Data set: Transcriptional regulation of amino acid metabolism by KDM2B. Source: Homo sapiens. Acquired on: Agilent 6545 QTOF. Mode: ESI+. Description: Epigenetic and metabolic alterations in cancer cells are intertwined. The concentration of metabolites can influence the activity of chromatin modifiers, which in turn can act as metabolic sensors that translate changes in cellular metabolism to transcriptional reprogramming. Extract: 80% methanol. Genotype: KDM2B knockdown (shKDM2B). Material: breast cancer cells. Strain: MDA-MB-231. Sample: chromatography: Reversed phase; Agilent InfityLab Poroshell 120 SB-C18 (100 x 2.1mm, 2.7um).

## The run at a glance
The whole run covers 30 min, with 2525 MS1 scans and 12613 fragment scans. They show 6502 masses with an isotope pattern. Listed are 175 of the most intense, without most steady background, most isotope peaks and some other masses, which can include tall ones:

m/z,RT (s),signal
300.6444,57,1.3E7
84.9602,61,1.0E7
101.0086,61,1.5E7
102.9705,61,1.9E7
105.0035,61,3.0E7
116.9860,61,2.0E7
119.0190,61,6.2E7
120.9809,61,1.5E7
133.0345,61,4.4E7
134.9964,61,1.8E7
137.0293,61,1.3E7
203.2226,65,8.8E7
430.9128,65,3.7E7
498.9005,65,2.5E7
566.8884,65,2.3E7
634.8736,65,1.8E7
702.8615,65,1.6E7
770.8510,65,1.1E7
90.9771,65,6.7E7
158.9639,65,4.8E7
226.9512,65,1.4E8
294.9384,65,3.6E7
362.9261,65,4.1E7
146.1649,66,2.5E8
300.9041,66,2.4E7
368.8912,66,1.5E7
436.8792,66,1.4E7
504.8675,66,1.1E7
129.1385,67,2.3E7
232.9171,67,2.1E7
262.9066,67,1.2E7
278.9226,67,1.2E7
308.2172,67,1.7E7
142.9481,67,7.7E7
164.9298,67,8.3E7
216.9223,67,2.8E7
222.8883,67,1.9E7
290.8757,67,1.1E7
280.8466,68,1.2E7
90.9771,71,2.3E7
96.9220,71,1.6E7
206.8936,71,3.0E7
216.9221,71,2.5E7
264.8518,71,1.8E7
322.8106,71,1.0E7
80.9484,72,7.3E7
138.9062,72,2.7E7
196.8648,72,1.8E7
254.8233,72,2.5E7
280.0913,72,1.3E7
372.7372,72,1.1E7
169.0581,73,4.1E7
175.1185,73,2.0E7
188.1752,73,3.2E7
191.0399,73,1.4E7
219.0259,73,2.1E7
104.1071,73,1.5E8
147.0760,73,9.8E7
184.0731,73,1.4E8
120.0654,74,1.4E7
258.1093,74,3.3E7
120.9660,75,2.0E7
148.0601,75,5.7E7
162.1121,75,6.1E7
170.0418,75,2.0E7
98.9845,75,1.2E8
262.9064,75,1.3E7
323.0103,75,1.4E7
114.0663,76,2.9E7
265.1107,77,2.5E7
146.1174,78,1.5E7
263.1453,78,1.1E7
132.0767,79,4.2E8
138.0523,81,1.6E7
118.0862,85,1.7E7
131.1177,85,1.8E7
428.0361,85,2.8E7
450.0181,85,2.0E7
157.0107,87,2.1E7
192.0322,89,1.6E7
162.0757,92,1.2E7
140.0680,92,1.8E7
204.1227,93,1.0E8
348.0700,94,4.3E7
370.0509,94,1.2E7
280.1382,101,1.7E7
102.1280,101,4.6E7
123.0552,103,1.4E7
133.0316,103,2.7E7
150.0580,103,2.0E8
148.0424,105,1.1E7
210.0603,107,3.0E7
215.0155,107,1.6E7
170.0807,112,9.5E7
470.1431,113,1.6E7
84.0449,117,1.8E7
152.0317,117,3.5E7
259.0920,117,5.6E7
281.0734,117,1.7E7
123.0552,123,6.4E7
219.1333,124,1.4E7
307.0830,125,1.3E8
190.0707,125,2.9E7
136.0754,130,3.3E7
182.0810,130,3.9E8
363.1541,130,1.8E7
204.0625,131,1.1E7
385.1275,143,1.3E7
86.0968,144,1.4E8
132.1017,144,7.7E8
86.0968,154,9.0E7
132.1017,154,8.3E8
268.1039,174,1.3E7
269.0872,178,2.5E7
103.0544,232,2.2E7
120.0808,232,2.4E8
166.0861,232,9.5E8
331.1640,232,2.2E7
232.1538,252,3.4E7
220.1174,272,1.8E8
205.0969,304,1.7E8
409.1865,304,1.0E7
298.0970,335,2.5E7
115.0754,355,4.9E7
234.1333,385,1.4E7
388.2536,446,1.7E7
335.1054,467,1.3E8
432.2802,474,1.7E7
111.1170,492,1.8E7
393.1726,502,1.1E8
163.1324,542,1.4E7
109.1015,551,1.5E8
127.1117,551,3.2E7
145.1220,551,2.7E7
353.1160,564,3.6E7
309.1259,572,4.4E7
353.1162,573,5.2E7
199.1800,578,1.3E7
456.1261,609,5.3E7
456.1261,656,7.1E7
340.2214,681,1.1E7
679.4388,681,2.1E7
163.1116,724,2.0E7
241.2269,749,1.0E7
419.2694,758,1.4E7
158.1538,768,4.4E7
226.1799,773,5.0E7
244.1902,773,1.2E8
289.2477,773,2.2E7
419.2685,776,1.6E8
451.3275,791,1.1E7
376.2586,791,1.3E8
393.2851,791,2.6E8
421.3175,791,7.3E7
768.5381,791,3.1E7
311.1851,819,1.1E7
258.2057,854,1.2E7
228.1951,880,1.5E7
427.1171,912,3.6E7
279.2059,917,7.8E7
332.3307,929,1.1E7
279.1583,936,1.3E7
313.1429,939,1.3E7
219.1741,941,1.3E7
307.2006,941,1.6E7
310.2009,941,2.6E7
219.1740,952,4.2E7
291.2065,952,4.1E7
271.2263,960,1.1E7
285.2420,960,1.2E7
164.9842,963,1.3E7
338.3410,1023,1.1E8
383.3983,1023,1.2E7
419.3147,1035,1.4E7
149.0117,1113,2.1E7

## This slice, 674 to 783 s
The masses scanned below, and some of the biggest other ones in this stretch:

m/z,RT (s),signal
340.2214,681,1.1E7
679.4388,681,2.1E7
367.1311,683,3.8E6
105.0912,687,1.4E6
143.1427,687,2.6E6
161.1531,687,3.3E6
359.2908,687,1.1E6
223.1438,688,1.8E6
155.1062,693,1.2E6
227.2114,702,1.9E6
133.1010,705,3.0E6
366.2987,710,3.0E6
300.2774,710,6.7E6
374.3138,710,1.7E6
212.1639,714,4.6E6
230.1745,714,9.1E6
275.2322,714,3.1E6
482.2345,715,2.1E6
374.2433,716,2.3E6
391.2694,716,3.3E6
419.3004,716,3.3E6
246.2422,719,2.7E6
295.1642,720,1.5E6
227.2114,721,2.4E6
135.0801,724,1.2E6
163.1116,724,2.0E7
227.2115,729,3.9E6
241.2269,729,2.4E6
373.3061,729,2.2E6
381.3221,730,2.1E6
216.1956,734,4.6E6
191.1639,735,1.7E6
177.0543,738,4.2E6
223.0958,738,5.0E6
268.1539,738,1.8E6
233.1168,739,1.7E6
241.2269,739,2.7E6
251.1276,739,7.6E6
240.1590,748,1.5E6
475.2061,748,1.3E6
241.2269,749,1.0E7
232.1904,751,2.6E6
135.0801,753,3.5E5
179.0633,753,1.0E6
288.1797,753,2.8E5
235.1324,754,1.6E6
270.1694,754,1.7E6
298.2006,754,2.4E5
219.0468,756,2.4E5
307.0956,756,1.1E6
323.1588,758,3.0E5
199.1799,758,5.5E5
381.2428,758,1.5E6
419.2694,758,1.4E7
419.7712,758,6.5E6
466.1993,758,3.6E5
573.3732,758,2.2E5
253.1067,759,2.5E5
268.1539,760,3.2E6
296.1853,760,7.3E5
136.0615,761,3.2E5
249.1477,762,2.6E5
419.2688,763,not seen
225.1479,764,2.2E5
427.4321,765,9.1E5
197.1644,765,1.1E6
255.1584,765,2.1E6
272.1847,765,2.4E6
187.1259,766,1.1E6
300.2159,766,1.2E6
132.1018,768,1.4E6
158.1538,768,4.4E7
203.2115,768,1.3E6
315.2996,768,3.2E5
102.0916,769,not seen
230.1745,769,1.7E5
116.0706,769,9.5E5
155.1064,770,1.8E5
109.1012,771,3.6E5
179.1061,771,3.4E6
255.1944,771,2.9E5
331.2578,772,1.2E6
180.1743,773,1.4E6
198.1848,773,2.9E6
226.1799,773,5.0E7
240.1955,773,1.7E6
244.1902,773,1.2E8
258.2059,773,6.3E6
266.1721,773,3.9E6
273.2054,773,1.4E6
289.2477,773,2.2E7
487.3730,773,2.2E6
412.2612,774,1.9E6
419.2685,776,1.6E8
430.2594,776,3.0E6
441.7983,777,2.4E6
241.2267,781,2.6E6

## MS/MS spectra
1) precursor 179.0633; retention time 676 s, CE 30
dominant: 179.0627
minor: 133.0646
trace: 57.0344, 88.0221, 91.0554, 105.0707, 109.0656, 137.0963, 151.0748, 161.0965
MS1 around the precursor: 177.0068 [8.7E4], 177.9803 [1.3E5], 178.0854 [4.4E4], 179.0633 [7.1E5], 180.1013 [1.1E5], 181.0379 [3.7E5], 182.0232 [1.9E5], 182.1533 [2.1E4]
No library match. No confident formula. Fragments with one fitting formula: 105.0707 C8H9+.

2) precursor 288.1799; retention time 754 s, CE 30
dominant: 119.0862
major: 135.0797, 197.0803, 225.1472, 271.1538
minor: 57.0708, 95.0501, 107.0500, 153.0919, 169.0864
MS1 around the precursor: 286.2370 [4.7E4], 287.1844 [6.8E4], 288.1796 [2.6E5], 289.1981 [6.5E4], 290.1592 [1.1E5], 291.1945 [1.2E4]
Ion C14H26NO5+, likely [M+NH4]+ of C14H22O5; structure open.
Annotated peaks:
57.0708: C4H9+
95.0501: C6H7O+
107.0500: C7H7O+
119.0862: C9H11+
153.0919: C9H13O2+
169.0864: C9H13O3+

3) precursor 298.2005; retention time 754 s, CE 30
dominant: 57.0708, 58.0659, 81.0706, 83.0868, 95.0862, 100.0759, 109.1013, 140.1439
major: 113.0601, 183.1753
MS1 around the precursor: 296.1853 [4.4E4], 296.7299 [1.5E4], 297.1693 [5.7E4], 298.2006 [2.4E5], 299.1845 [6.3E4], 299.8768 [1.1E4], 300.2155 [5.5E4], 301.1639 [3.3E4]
The ion is C16H28NO4+.
Annotated peaks:
57.0708: C4H9+
58.0659: C3H8N+
81.0706: C6H9+
95.0862: C7H11+
100.0759: C5H10NO+
109.1013: C8H13+
113.0601: C6H9O2+
140.1439: C9H18N+
183.1753: C12H23O+
Ranked candidates for C16H27NO4 [M+H]+:
(2,5-dioxopyrrolidin-1-yl) dodecanoate, CCCCCCCCCCCC(=O)ON1C(=O)CCC1=O 40%
N-(2,5-dioxooxolan-3-yl)dodecanamide, CCCCCCCCCCCC(=O)NC1CC(=O)OC1=O 3%
not listed 57%

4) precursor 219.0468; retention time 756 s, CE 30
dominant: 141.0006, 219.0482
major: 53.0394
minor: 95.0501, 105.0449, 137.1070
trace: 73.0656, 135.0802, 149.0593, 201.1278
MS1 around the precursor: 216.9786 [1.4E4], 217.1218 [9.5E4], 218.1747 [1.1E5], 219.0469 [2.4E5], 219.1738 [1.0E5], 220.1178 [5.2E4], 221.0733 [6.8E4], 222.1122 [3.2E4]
[M+H]+ of C12H10O2S: Diphenylsulfone, O=S(=O)(c1ccccc1)c1ccccc1. Likely class: Benzene and substituted derivatives.
Annotated peaks:
53.0394: C4H5+
95.0501: C6H7O+
141.0006: C6H5O2S+ loss of C6H6
149.0593: C9H9O2+ loss of C3H2S
219.0482: C12H11O2S+ precursor
Ranked candidates for C12H10O2S [M+H]+:
Diphenylsulfone, O=S(=O)(c1ccccc1)c1ccccc1 90%
not listed 10%

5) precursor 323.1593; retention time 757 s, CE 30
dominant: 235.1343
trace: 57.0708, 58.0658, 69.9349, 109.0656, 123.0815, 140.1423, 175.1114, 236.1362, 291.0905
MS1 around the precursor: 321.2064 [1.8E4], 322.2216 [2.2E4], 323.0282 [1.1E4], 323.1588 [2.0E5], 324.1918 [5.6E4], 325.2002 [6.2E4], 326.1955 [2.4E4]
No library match. Ranked ion formulas (unconfirmed): C16H23N2O5+ 0.71. Top candidate: [M+H]+ of C16H22N2O5. Under C16H23N2O5+: peaks explained: 235.1343 C14H19O3+, 58.0658 C3H8N+.

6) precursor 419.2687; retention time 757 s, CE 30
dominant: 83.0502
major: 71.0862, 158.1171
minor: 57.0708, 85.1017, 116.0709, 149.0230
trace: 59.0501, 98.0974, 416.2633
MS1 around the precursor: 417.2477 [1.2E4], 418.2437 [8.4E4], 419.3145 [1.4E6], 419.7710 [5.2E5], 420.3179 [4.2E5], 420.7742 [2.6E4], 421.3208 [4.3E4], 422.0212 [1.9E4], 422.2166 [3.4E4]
Likely multiply charged ion. Another ion of the same compound would help confirm this.

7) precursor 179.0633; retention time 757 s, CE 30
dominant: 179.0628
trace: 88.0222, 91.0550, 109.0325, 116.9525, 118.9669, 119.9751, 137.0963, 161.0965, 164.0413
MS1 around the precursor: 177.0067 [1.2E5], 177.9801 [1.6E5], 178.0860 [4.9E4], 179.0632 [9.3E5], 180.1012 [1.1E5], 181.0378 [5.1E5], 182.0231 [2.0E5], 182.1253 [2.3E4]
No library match. No confident formula. Fragments with one fitting formula: 91.0550 C7H7+.

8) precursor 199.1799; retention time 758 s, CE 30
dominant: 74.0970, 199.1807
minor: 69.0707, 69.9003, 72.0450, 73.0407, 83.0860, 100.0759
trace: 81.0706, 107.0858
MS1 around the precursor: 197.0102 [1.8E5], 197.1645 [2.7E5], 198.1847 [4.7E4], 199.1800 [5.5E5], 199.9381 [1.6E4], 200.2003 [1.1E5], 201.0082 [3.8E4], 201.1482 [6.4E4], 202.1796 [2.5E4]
Ion C11H23N2O+, likely [M+H]+ of C11H22N2O; structure open.
Annotated peaks:
69.0707: C5H9+
72.0450: C3H6NO+
73.0407: C2H5N2O+
74.0970: C4H12N+
81.0706: C6H9+
83.0860: C6H11+
100.0759: C5H10NO+ loss of C6H13N
107.0858: C8H11+
199.1807: C11H23N2O+ precursor
Ranked candidates for C11H22N2O [M+H]+:
3-cyclohexyl-1,1-diethylurea, CCN(CC)C(=O)NC1CCCCC1 10%
not listed 90%

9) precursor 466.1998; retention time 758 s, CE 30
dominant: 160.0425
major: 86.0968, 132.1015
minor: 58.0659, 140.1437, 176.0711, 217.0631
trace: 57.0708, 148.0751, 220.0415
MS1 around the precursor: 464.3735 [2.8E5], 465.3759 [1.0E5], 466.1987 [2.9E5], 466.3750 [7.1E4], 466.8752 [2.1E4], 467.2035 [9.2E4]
Ion C22H32N3O6S+, likely [M+H]+ of C22H31N3O6S; structure open. Likely class: Carboxylic acids and derivatives.
Annotated peaks:
57.0708: C4H9+
58.0659: C3H8N+
86.0968: C5H12N+
132.1015: C6H14NO2+
140.1437: C9H18N+
160.0425: C6H10NO2S+
176.0711: C10H10NO2+
Ranked candidates for C22H31N3O6S [M+H]+:
CC(C)CC(NC(=O)C(NC(=O)Cc1ccccc1)C1NC(C(=O)O)C(C)(C)S1)C(=O)O (in silico) 11%
CC1(C)SC(C(NC(=O)Cc2ccccc2)C(=O)NCCCCCC(=O)O)NC1C(=O)O 4%
CCC(C)C(NC(=O)C(NC(=O)Cc1ccccc1)C1NC(C(=O)O)C(C)(C)S1)C(=O)O (in silico) 3%
not listed 82%

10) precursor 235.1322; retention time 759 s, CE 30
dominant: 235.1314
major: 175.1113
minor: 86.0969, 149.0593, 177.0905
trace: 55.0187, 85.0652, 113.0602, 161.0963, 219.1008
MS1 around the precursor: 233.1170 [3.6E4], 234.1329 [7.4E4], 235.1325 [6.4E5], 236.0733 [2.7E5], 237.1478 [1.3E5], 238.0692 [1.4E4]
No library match. No confident formula. Losses from the precursor: C2H4O2 to 175.1113. Fragments with one fitting formula: 113.0602 C6H9O2+, 86.0969 C5H12N+, 85.0652 C5H9O+.

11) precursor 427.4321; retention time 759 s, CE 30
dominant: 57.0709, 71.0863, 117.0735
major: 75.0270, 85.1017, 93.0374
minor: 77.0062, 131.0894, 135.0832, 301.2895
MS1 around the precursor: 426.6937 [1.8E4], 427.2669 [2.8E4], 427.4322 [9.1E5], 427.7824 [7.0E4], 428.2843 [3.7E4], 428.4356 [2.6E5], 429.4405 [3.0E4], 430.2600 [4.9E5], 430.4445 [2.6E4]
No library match. No confident formula. Fragments with one fitting formula: 85.1017 C6H13+, 71.0863 C5H11+.

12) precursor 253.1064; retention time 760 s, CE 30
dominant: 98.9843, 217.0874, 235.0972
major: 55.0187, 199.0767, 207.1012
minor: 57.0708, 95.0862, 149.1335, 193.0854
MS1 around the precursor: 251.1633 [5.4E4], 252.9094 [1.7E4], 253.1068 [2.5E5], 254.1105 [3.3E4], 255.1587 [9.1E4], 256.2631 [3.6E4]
Ion C13H17O5+, likely [M+H]+ of C13H16O5; structure open.
Annotated peaks:
55.0187: C3H3O+
57.0708: C4H9+
95.0862: C7H11+
199.0767: C13H11O2+ loss of 3 H2O
217.0874: C13H13O3+ loss of 2 H2O
235.0972: C13H15O4+ loss of H2O

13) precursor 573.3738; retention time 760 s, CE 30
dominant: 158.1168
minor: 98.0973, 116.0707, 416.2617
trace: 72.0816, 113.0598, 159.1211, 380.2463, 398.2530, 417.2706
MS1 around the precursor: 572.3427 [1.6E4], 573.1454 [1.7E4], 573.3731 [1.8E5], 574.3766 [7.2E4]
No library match. No confident formula. Fragments with one fitting formula: 116.0707 C5H10NO2+, 113.0598 C6H9O2+.

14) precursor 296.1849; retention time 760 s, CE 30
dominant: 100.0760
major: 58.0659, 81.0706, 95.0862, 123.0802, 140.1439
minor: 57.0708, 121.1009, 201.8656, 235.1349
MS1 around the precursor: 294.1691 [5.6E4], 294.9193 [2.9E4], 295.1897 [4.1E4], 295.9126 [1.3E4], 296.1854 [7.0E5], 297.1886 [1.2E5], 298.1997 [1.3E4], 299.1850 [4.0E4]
The ion is C16H26NO4+.
Annotated peaks:
57.0708: C4H9+
81.0706: C6H9+
95.0862: C7H11+
121.1009: C9H13+
123.0802: C8H11O+

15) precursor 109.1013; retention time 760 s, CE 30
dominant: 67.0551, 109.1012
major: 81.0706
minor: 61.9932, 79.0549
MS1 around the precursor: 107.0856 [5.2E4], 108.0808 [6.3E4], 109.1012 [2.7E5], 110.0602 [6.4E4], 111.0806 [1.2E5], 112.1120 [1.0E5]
The ion is C8H13+.
Annotated peaks:
67.0551: C5H7+ loss of C3H6
79.0549: C6H7+ loss of C2H6
81.0706: C6H9+ loss of C2H4
109.1012: C8H13+ precursor

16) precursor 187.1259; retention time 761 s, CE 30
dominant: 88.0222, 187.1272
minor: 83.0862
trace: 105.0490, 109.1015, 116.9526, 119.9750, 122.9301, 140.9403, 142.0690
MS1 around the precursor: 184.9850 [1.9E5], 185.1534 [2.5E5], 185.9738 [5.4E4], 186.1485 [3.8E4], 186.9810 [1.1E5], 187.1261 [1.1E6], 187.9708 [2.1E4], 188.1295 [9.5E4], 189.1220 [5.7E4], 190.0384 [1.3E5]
Ion C9H19N2S+, likely [M+H]+ of C9H18N2S; structure open.
Annotated peaks:
83.0862: C6H11+
88.0222: C3H6NS+ loss of C6H13N
105.0490: C3H9N2S+ loss of C6H10
109.1015: C8H13+ loss of CH6N2S
142.0690: C7H12NS+ loss of C2H7N
187.1272: C9H19N2S+ precursor
Ranked candidates for C9H18N2S [M+H]+:
3-cyclohexyl-1,1-dimethylthiourea, CN(C)C(=S)NC1CCCCC1 36%
not listed 64%

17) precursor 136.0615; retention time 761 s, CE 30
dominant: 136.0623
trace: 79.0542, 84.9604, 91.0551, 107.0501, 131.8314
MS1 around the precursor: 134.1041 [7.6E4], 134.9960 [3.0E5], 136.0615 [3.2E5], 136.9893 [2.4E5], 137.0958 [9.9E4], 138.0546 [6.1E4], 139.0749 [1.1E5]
Ion formula probably C5H6N5+. This scan alone may not settle the call.

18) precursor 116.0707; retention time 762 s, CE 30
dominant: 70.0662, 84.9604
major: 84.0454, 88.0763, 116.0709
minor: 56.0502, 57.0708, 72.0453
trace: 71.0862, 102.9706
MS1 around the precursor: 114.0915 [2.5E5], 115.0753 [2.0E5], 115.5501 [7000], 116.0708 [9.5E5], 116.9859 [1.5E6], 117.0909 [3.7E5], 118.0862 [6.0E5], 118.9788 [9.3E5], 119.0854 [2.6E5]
Ion C5H10NO2+, likely [M+H]+ of C5H9NO2; structure open. This scan alone may not settle the call.
Annotated peaks:
56.0502: C3H6N+ loss of C2H4O2
57.0708: C4H9+ loss of CHNO2
70.0662: C4H8N+ loss of CH2O2
72.0453: C3H6NO+ loss of C2H4O
84.0454: C4H6NO+ loss of CH4O
88.0763: C4H10NO+ loss of CO
116.0709: C5H10NO2+ precursor

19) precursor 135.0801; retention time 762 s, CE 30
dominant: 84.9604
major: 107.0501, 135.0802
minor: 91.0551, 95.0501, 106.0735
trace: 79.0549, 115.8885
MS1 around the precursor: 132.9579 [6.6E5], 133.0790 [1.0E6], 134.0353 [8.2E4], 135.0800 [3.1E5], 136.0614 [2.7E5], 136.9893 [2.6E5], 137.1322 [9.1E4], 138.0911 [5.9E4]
The ion is C9H11O+.

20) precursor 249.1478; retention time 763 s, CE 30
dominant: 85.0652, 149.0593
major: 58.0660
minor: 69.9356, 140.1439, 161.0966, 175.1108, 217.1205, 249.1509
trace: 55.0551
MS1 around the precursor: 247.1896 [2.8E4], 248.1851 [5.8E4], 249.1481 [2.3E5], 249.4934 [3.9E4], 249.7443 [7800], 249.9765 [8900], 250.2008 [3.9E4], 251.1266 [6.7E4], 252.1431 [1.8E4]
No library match. No confident formula. Fragments with one fitting formula: 140.1439 C9H18N+, 85.0652 C5H9O+.

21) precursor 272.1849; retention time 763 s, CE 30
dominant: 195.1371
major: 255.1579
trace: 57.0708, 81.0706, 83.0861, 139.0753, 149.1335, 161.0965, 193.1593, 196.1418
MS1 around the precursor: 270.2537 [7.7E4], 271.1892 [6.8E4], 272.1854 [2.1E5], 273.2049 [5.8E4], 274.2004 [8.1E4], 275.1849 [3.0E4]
Ion C14H26NO4+, likely [M+NH4]+ of C14H22O4; structure open.

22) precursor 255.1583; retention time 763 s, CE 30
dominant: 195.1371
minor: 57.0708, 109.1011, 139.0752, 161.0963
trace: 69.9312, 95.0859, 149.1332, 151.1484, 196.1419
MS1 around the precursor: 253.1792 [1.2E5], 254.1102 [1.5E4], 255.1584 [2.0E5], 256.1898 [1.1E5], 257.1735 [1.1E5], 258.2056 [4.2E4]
Elutes with scan 21, and together they fit one molecule, C14H22O4, as [M+NH4]+ there and [M+H]+ here. So this ion is probably C14H23O4+.

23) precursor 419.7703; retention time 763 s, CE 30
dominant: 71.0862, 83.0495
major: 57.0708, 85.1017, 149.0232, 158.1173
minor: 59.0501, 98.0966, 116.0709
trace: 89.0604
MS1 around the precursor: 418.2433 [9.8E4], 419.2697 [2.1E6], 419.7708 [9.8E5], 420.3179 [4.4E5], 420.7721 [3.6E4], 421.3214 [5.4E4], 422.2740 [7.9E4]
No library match. No confident formula. Fragments with one fitting formula: 116.0709 C5H10NO2+, 98.0966 C6H12N+, 89.0604 C4H9O2+, 85.1017 C6H13+, 83.0495 C5H7O+, 71.0862 C5H11+. The spectrum may be mixed.

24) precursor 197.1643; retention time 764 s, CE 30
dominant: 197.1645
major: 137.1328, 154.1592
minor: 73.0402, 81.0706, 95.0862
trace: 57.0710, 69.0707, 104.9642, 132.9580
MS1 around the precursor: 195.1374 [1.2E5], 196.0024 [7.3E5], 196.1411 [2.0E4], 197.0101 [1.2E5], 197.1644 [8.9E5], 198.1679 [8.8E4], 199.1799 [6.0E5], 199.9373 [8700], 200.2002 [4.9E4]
The ion is C11H21N2O+.
Annotated peaks:
57.0710: C4H9+
69.0707: C5H9+
73.0402: C2H5N2O+
81.0706: C6H9+
95.0862: C7H11+
137.1328: C10H17+ loss of CH4N2O
154.1592: C10H20N+ loss of HNCO
197.1645: C11H21N2O+ precursor

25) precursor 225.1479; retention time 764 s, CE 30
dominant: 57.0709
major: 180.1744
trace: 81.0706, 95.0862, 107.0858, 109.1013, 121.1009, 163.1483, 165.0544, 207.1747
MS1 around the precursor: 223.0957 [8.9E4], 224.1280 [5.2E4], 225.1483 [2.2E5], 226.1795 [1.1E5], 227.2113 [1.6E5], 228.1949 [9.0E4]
Ion C13H21O3+, likely [M+H]+ of C13H20O3; structure open.
Annotated peaks:
57.0709: C4H9+
81.0706: C6H9+
95.0862: C7H11+
107.0858: C8H11+
109.1013: C8H13+
121.1009: C9H13+
163.1483: C12H19+ loss of CH2O3

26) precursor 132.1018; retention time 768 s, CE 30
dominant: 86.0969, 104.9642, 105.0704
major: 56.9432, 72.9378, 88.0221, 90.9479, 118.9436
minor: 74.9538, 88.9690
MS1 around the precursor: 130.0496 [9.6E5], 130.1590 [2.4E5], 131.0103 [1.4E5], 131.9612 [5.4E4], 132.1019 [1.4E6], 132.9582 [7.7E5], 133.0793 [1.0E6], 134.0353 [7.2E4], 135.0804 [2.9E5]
The ion is C6H14NO2+. Some main peaks are unassigned, so the spectrum may be mixed.

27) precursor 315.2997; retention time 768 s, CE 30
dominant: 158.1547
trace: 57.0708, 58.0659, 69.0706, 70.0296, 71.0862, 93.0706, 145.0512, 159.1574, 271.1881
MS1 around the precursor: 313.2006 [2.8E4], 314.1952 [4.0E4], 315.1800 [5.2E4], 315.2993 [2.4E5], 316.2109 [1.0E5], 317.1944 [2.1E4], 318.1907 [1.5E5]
The ion is C18H39N2O2+.
Annotated peaks:
57.0708: C4H9+
70.0296: C3H4NO+
158.1547: C9H20NO+

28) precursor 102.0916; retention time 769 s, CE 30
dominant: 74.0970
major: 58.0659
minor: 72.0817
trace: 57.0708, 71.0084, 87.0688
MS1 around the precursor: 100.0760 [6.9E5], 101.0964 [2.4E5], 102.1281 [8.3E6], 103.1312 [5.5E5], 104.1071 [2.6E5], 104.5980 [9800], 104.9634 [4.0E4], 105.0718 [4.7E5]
The ion is C5H12NO+.
Annotated peaks:
57.0708: C4H9+ loss of CH3NO
58.0659: C3H8N+ loss of C2H4O
72.0817: C4H10N+ loss of CH2O
74.0970: C4H12N+ loss of CO

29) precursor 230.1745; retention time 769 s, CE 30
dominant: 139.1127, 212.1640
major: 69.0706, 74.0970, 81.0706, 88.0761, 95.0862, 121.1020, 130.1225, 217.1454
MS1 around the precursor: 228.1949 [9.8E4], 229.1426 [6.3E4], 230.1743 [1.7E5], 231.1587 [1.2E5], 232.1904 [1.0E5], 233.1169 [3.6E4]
The ion is C12H24NO3+.
Annotated peaks:
69.0706: C5H9+
81.0706: C6H9+
95.0862: C7H11+
121.1020: C9H13+
139.1127: C9H15O+ loss of C3H9NO2

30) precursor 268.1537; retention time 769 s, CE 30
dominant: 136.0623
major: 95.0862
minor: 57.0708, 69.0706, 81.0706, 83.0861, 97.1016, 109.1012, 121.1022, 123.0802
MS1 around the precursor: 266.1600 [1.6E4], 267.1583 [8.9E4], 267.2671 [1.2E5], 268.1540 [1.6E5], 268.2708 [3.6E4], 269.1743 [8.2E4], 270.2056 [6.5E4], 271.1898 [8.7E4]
Ion formula probably C14H22NO4+.
Annotated peaks:
57.0708: C4H9+
69.0706: C5H9+
81.0706: C6H9+
83.0861: C6H11+
95.0862: C7H11+
97.1016: C7H13+
109.1012: C8H13+
121.1022: C9H13+
123.0802: C8H11O+

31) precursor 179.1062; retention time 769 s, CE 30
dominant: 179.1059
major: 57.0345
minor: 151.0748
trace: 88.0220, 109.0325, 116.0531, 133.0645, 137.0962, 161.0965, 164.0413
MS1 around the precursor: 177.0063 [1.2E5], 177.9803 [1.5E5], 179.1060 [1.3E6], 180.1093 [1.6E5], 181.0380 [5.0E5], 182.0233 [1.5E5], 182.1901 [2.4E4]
Ion formula probably C11H15O2+. This spectrum alone may not be enough to confirm it.
Annotated peaks:
57.0345: C3H5O+
133.0645: C9H9O+ loss of C2H6O
179.1059: C11H15O2+ precursor

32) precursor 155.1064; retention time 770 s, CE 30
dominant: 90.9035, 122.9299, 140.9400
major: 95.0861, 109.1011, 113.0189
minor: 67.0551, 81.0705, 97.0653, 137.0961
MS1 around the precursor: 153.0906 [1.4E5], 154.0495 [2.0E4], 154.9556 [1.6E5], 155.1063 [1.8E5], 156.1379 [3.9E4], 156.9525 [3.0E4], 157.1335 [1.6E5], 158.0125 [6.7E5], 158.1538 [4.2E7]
Ion C9H15O2+, likely [M+H]+ of C9H14O2; structure open. Some main peaks are unassigned, so the spectrum may be mixed.

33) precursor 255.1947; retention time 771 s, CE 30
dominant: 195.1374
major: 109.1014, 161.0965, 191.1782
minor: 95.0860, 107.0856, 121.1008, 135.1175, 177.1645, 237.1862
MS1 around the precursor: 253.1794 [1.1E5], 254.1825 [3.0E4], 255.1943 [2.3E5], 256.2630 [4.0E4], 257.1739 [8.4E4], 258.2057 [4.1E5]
Ion C15H27O3+, likely [M+H]+ of C15H26O3; structure open.
Annotated peaks:
95.0860: C7H11+
107.0856: C8H11+
109.1014: C8H13+
121.1008: C9H13+
135.1175: C10H15+
177.1645: C13H21+ loss of C2H6O3
237.1862: C15H25O2+ loss of H2O

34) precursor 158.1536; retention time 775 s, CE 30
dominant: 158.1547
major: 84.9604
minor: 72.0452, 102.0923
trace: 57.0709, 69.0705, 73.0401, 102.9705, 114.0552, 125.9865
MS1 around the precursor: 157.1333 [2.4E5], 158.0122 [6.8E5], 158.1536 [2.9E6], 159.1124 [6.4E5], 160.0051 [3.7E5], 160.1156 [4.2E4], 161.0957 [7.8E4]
Ion C9H20NO+, likely [M+H]+ of C9H19NO; structure open.

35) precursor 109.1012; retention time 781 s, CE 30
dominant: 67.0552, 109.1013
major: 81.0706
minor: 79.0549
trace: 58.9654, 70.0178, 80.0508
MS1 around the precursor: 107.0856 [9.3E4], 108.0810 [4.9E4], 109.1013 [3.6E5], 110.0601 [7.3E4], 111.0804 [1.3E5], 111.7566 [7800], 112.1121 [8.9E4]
The ion is C8H13+.
Annotated peaks:
67.0552: C5H7+ loss of C3H6
79.0549: C6H7+ loss of C2H6
81.0706: C6H9+ loss of C2H4
109.1013: C8H13+ precursor

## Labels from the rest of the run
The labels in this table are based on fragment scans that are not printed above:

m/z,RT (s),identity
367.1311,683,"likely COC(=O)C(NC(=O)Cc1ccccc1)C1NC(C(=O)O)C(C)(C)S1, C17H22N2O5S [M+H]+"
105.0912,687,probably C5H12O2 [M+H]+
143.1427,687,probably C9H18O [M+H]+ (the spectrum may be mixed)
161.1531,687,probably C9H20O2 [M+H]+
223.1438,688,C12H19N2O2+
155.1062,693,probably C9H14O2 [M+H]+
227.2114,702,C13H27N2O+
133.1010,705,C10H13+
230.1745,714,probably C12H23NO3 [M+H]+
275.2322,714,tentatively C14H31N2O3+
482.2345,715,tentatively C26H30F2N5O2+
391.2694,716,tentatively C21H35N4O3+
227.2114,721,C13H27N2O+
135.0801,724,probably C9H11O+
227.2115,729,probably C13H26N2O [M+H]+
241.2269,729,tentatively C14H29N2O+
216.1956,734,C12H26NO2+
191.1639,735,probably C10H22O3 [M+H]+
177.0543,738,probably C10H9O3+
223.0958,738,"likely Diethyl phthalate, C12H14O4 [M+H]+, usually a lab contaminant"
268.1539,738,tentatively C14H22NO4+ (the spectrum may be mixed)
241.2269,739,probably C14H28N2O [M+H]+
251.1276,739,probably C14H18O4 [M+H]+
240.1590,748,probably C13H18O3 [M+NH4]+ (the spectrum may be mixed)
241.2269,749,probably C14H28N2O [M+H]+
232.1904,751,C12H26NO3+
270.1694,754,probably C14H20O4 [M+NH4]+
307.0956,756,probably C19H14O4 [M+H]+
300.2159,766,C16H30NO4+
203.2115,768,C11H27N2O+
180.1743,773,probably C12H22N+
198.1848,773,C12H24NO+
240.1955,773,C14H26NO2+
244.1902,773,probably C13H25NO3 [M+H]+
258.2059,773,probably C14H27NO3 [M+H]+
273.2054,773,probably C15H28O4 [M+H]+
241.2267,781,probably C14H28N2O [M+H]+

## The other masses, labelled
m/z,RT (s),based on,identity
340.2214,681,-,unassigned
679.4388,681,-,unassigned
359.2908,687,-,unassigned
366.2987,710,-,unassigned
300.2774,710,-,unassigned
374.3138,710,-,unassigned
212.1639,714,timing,probably [M+H-H2O]+ of the molecule that gives 230.1745 (C12H23NO3)
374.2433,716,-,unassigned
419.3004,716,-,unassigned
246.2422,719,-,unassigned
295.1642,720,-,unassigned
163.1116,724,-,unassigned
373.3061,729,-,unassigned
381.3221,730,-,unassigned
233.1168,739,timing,probably [M+H-H2O]+ of the molecule that gives 251.1276 (C14H18O4)
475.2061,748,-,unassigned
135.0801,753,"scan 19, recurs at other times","probably C9H11O+ (perhaps background, or a peak's tail)"
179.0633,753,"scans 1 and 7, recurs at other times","unassigned (perhaps background, or a peak's tail)"
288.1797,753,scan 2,probably C14H22O5 [M+NH4]+
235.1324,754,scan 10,unassigned
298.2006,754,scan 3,C16H28NO4+
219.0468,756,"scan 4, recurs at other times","Diphenylsulfone, C12H10O2S [M+H]+, usually a lab contaminant (perhaps background, or a peak's tail)"
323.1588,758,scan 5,unassigned
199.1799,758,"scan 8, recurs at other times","probably C11H22N2O [M+H]+ (perhaps background, or a peak's tail)"
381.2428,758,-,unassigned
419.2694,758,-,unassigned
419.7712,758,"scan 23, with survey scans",probably an isotope peak of 419.2694
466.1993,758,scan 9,probably C22H31N3O6S [M+H]+
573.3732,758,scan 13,unassigned
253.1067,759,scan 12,probably C13H16O5 [M+H]+
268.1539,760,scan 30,tentatively C14H22NO4+
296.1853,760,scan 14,C16H26NO4+
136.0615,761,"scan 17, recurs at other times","tentatively C5H6N5+ (perhaps background, or a peak's tail)"
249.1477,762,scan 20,unassigned
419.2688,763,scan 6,"probably a multiply charged ion (not in the survey scan, so doubtful)"
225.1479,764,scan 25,probably C13H20O3 [M+H]+
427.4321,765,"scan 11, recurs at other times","unassigned (perhaps background, or a peak's tail)"
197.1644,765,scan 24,C11H21N2O+
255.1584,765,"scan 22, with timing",probably [M+H]+ of the molecule that gives 272.1847 (C14H22O4)
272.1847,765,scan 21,probably C14H22O4 [M+NH4]+
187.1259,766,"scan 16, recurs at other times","probably C9H18N2S [M+H]+ (perhaps background, or a peak's tail)"
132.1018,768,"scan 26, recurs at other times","probably C6H14NO2+ (the spectrum may be mixed) (perhaps background, or a peak's tail)"
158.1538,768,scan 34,probably C9H19NO [M+H]+
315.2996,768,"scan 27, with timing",probably [2M+H]+ of the molecule that gives 158.1538 (C9H19NO)
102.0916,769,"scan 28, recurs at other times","C5H12NO+ (not in the survey scan, so doubtful) (perhaps background, or a peak's tail)"
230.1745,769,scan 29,C12H24NO3+
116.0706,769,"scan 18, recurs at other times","probably C5H9NO2 [M+H]+ (perhaps background, or a peak's tail)"
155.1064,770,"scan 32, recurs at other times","probably C9H14O2 [M+H]+ (the spectrum may be mixed) (perhaps background, or a peak's tail)"
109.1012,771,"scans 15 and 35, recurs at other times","C8H13+ (perhaps background, or a peak's tail)"
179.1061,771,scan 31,tentatively C11H15O2+
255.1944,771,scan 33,probably C15H26O3 [M+H]+
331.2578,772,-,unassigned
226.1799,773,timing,probably [M+H-H2O]+ of the molecule that gives 244.1902 (C13H25NO3)
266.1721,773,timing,probably [M+Na]+ of the molecule that gives 244.1902 (C13H25NO3)
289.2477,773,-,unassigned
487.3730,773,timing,probably [2M+H]+ of the molecule that gives 244.1902 (C13H25NO3)
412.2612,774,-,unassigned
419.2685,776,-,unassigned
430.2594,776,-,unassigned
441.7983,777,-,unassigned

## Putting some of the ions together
- At 714 s, 2 masses probably come from one molecule, C12H23NO3: 230.1745 [M+H]+ and 212.1639 [M+H-H2O]+.
- At 739 s, 2 masses probably come from one molecule, C14H18O4: 251.1276 [M+H]+ and 233.1168 [M+H-H2O]+.
- At 765 s, 2 masses probably come from one molecule, C14H22O4: 272.1847 [M+NH4]+ and 255.1584 [M+H]+.
- At 768 s, 2 masses probably come from one molecule, C9H19NO: 158.1538 [M+H]+ and 315.2996 [2M+H]+.
- At 773 s, 4 masses probably come from one molecule, C13H25NO3: 244.1902 [M+H]+, 266.1721 [M+Na]+, 226.1799 [M+H-H2O]+ and 487.3730 [2M+H]+.